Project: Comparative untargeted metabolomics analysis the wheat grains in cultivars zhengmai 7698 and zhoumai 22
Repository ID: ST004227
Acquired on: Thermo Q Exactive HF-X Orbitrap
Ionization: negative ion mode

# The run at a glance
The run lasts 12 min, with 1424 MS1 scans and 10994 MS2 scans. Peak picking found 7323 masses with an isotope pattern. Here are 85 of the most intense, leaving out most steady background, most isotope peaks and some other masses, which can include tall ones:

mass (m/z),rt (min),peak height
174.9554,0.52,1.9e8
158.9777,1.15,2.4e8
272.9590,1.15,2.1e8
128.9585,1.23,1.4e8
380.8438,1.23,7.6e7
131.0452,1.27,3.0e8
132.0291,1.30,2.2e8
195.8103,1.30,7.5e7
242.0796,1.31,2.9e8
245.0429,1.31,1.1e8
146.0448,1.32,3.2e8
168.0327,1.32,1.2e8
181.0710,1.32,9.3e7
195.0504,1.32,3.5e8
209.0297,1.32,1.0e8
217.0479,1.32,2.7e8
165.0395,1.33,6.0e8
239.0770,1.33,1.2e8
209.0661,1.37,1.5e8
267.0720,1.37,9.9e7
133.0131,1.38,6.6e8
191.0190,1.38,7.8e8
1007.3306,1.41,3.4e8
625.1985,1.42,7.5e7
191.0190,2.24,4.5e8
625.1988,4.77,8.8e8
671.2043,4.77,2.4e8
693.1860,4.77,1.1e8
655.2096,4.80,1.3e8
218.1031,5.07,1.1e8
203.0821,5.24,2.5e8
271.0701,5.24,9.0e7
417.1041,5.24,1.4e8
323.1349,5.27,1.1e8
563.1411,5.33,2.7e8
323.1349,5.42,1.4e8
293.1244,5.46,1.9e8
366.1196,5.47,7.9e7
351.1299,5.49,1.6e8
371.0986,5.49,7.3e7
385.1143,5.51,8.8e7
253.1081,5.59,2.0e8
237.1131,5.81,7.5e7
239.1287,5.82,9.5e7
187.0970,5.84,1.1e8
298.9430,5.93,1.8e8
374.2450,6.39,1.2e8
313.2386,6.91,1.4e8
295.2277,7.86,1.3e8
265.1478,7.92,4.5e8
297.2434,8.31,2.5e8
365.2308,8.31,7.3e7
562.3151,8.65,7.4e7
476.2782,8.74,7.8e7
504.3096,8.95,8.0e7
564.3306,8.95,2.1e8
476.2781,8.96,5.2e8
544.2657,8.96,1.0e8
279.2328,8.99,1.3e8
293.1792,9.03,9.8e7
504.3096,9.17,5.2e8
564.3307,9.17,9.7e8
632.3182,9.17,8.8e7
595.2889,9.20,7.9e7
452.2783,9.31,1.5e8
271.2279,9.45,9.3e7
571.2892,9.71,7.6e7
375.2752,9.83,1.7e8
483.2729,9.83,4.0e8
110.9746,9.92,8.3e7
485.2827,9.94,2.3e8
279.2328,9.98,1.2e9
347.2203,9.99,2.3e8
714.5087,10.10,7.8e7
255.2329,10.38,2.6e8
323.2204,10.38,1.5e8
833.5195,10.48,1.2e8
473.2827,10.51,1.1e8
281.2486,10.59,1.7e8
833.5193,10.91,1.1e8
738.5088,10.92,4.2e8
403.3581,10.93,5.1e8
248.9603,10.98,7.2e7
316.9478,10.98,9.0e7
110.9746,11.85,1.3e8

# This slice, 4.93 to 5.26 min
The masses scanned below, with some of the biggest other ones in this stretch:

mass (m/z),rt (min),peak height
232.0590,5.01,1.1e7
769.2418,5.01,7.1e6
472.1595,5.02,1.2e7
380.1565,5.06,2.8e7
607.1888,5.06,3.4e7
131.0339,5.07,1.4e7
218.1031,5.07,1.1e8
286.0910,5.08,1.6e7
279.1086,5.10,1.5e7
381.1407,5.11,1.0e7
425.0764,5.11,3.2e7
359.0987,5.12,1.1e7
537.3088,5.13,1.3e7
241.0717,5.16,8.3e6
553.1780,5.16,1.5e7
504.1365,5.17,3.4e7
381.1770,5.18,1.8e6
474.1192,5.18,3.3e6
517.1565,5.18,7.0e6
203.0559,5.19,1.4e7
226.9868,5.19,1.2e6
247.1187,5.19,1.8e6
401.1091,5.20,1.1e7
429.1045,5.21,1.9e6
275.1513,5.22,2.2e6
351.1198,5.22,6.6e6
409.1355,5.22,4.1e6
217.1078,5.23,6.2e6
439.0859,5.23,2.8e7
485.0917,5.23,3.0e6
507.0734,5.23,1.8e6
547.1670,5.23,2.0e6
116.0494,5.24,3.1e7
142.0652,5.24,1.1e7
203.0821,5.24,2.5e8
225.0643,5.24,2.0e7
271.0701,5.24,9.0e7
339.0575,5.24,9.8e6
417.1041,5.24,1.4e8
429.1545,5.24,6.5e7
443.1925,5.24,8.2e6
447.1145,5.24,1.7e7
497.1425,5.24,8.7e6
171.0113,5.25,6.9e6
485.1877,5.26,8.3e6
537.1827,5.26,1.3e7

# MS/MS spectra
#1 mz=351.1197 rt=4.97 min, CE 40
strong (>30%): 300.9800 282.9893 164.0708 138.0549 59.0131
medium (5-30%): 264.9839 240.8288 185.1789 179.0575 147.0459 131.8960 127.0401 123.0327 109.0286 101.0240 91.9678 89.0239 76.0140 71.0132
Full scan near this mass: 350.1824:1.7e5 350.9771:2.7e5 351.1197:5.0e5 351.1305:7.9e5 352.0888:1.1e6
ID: Unknown. The spectrum may be mixed.

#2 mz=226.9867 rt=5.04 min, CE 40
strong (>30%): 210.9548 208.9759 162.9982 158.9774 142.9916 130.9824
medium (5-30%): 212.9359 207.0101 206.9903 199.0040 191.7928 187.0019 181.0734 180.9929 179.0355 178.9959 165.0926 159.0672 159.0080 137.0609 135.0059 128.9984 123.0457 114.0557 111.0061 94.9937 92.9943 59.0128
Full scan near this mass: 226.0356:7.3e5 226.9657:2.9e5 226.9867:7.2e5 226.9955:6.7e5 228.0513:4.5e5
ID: Unknown. The spectrum may be mixed.

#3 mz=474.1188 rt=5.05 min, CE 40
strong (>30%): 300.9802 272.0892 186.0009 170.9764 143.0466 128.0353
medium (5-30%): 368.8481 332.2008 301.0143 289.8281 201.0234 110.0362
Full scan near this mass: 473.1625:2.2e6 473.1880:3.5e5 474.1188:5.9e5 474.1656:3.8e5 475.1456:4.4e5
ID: Tentative composition C18H24N3O10S-. (p = 0.64).
Candidates for C18H25N3O10S [M-H]-, with the chance of each: NC(CCC(=O)NC(CSc1cc(CCOO)cc(O)c1O)C(=O)NCC(=O)O)C(=O)O (in silico) 14%; something else 86%
Peak assignments: 110.0362: C6H6O2-•; 128.0353: C5H6NO3-; 272.0892: C7H18N3O6S-; 301.0143: C15H9O5S-

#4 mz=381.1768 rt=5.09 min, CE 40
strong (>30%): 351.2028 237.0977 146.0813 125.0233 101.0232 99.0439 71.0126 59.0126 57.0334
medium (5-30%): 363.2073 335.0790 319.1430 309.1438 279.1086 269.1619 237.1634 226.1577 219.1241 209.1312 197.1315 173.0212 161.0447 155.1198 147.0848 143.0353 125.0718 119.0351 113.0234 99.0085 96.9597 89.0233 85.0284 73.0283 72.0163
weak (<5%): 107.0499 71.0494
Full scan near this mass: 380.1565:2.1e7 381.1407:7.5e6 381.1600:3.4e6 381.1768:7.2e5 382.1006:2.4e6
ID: Ion formula C16H29O10-; adduct and structure open. (p = 0.91).
Peak assignments: 57.0334: C3H5O-; 59.0126: C2H3O2-; 71.0126: C3H3O2-; 71.0494: C4H7O-; 73.0283: C3H5O2-; 85.0284: C4H5O2-; 89.0233: C3H5O3-; 99.0085: C4H3O3-; 99.0439: C5H7O2-; 101.0232: C4H5O3-; 107.0499: C7H7O-; 113.0234: C5H5O3-; 119.0351: C4H7O4-; 125.0233: C6H5O3-; 161.0447: C6H9O5-; 197.1315: C15H17-

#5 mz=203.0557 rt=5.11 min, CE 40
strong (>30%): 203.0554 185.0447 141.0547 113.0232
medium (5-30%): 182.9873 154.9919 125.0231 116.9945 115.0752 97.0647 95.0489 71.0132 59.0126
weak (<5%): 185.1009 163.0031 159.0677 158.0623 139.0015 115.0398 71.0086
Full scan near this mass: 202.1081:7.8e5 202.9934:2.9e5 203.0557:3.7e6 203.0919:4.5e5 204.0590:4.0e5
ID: Ion formula C8H11O6-; adduct and structure open. (p = 1.00).
Peak assignments: 59.0126: C2H3O2-; 71.0132: C3H3O2-; 95.0489: C6H7O-; 97.0647: C6H9O-; 113.0232: C5H5O3-; 115.0752: C6H11O2-; 125.0231: C6H5O3-; 141.0547: C7H9O3-; 185.0447: C8H9O5-; 203.0554: C8H11O6- (precursor)

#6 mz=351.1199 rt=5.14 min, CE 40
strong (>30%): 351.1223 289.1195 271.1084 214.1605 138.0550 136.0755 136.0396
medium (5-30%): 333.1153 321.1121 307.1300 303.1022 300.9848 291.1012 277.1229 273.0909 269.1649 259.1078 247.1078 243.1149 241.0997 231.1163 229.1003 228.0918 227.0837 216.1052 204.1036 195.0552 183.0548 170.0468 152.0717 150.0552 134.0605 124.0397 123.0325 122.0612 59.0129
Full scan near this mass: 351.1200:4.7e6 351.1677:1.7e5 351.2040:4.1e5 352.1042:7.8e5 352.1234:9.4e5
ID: No confident match or formula.

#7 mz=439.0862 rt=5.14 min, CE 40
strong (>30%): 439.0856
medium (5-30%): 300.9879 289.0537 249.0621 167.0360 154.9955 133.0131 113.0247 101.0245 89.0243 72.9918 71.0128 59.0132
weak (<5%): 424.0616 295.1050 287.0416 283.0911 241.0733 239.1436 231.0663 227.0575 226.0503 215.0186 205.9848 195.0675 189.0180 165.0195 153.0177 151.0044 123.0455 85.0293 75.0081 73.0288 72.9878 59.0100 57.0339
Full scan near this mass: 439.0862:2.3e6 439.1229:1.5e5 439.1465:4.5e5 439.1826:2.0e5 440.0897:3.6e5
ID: Unassigned.

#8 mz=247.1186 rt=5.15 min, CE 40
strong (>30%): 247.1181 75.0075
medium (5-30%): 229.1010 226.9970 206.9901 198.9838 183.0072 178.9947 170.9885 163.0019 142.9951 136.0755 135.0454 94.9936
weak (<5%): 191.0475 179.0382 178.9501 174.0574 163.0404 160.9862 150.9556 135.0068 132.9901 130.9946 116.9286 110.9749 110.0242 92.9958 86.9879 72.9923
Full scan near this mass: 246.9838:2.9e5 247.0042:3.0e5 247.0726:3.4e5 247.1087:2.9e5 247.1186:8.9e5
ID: Ion formula C11H19O6-; adduct and structure open. The spectrum may be mixed.

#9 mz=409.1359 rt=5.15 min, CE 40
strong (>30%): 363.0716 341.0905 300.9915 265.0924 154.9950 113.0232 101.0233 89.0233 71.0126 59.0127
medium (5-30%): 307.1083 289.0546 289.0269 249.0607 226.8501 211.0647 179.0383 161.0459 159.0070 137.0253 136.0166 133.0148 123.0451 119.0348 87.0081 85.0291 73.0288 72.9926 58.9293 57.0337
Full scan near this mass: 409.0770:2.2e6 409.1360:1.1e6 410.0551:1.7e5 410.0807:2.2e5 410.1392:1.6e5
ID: Not annotated. The spectrum may be mixed.

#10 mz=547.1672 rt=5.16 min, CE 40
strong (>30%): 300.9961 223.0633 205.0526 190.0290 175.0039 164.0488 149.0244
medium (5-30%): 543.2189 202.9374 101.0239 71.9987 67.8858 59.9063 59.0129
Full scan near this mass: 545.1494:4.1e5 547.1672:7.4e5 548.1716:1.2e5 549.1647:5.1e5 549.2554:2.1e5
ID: Unknown.

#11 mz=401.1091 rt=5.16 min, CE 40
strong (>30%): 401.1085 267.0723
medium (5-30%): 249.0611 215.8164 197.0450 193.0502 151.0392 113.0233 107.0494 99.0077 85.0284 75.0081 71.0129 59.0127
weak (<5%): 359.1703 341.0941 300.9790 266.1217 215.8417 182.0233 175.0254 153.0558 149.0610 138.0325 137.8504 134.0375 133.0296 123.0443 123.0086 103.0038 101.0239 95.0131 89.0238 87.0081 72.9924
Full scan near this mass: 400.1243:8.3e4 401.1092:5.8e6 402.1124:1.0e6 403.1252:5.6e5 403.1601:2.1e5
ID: No annotation.

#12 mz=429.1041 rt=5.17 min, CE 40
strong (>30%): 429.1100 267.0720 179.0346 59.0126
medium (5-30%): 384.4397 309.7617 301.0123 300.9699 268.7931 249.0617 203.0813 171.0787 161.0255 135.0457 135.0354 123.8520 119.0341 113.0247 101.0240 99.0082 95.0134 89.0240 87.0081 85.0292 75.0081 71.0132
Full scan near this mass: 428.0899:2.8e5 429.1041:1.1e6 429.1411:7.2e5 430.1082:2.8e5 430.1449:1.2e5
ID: No annotation.

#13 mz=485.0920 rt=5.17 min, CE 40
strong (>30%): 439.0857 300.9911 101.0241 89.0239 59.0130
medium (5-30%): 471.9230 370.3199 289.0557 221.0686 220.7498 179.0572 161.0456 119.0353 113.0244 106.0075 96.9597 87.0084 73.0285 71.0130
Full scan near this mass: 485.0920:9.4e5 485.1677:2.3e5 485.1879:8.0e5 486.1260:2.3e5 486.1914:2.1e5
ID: Formula candidates: C14H22N4O13P- 0.74; C25H17N4O5S- 0.18. Assuming C14H22N4O13P-: assigned ions: 439.0857 C13H20N4O11P-, 300.9911 C2H10N2O13P-, 221.0686 C7H14N2O4P-, 179.0572 C5H12N2O3P-, 161.0456 C7H5N4O-, 119.0353 C5H3N4-, 113.0244 C5H5O3-, 101.0241 C4H5O3-, 89.0239 C3H5O3-, 87.0084 C3H3O3-, 73.0285 C3H5O2-, 71.0130 C3H3O2-, 59.0130 C2H3O2-. The spectrum may be mixed.

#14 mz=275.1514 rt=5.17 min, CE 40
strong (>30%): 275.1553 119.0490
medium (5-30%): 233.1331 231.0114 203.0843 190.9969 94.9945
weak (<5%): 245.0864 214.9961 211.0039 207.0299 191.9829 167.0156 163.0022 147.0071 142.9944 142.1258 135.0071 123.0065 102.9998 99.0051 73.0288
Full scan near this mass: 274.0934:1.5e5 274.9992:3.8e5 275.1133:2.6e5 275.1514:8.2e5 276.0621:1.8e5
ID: Likely Coumaroyl agmatine, NC(N)=NCCCCNC(=O)C=Cc1ccc(O)cc1 or a close isomer (C14H20N4O2, [M-H]-). (p = 0.81) The spectrum may be mixed.
Candidates for C14H20N4O2 [M-H]-, with the chance of each: Coumaroyl agmatine, NC(N)=NCCCCNC(=O)C=Cc1ccc(O)cc1 35%; something else 65%
Peak assignments: 119.0490: C8H7O-

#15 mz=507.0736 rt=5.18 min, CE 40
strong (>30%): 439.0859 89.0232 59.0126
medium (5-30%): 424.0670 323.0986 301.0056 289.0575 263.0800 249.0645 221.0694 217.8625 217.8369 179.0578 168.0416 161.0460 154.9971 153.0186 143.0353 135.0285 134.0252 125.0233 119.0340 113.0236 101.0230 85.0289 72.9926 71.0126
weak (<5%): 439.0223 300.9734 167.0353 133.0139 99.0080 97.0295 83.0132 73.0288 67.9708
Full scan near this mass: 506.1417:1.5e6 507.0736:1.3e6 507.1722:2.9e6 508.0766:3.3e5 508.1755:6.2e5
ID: Not annotated. The spectrum may be mixed.

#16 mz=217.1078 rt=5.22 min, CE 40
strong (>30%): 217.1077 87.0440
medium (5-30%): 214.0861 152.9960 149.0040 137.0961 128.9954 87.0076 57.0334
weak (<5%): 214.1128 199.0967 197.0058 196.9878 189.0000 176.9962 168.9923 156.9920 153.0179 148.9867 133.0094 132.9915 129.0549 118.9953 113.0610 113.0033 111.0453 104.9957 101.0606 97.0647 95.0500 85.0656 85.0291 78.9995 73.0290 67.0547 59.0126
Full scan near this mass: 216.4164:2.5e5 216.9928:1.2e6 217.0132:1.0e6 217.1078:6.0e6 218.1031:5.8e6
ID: Ion formula C10H17O5-; adduct and structure open. (p = 0.95).
Peak assignments: 57.0334: C3H5O-; 59.0126: C2H3O2-; 67.0547: C5H7-; 73.0290: C3H5O2-; 85.0291: C4H5O2-; 85.0656: C5H9O-; 87.0076: C3H3O3-; 87.0440: C4H7O2-; 95.0500: C6H7O-; 97.0647: C6H9O-; 101.0606: C5H9O2-; 111.0453: C6H7O2-; 129.0549: C6H9O3-; 137.0961: C9H13O-; 199.0967: C10H15O4-; 217.1077: C10H17O5- (precursor)

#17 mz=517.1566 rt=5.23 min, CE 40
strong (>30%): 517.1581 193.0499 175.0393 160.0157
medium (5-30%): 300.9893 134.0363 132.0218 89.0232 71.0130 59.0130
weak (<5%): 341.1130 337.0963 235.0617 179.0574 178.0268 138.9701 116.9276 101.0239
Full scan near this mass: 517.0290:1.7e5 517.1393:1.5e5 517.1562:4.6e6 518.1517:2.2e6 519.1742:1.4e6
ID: Putatively Sibiricose A5 (C22H30O14, [M-H]-): COc1cc(C=CC(=O)OC2C(O)C(CO)OC2(CO)OC2OC(CO)C(O)C(O)C2O)ccc1O No standard was run, so an isomer is possible.
Peak assignments: 59.0130: C2H3O2-; 71.0130: C3H3O2-; 89.0232: C3H5O3-; 101.0239: C4H5O3-; 134.0363: C8H6O2-•; 175.0393: C10H7O3-; 193.0499: C10H9O4-; 337.0963: C9H21O13-; 517.1581: C22H29O14- (precursor)

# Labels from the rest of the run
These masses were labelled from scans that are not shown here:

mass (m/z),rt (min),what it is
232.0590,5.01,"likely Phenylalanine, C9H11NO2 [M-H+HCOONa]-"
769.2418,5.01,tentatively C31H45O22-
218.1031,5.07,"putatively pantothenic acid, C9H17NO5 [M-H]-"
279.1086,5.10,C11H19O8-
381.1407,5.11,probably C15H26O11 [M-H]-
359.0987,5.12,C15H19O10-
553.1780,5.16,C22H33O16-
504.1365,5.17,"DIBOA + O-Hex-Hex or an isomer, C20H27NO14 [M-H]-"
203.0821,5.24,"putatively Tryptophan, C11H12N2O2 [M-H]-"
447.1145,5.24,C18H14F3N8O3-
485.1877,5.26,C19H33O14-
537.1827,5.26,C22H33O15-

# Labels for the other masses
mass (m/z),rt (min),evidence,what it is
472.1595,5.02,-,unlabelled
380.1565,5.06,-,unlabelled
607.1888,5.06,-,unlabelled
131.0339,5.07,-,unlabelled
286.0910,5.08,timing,probably [M-H+HCOONa]- of the molecule that gives 218.1031 (putatively pantothenic acid)
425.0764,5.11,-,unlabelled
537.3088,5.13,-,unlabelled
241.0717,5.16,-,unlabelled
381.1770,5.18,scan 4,C16H29O10-
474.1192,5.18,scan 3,tentatively C18H24N3O10S-
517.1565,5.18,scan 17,"putatively Sibiricose A5 or an isomer, C22H30O14 [M-H]-"
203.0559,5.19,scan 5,C8H11O6-
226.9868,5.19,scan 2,unlabelled
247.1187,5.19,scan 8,probably C11H19O6- (the spectrum may be mixed)
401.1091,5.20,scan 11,unlabelled
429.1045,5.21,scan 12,unlabelled
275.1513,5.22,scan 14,"likely Coumaroyl agmatine or an isomer, C14H20N4O2 [M-H]- (the spectrum may be mixed)"
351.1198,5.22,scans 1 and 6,unlabelled
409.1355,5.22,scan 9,unlabelled
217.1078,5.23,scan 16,C10H17O5-
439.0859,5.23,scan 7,unlabelled
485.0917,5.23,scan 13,unlabelled
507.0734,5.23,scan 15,unlabelled
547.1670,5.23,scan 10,unlabelled
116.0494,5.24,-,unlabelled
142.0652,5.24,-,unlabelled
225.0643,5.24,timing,probably [M+Na-2H]- of the molecule that gives 203.0821 (putatively Tryptophan)
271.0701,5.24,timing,probably [M-H+HCOONa]- of the molecule that gives 203.0821 (putatively Tryptophan)
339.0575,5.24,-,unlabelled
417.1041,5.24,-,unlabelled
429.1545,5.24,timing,probably [2M+Na-2H]- of the molecule that gives 203.0821 (putatively Tryptophan)
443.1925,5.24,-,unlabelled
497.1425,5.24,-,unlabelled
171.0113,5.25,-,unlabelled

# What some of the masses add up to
- At 5.07 min, 2 masses probably come from one molecule, putatively pantothenic acid (C9H17NO5): 218.1031 [M-H]- and 286.0910 [M-H+HCOONa]-.
- At 5.24 min, 4 masses probably come from one molecule, putatively Tryptophan (C11H12N2O2): 203.0821 [M-H]-, 225.0643 [M+Na-2H]-, 271.0701 [M-H+HCOONa]- and 429.1545 [2M+Na-2H]-.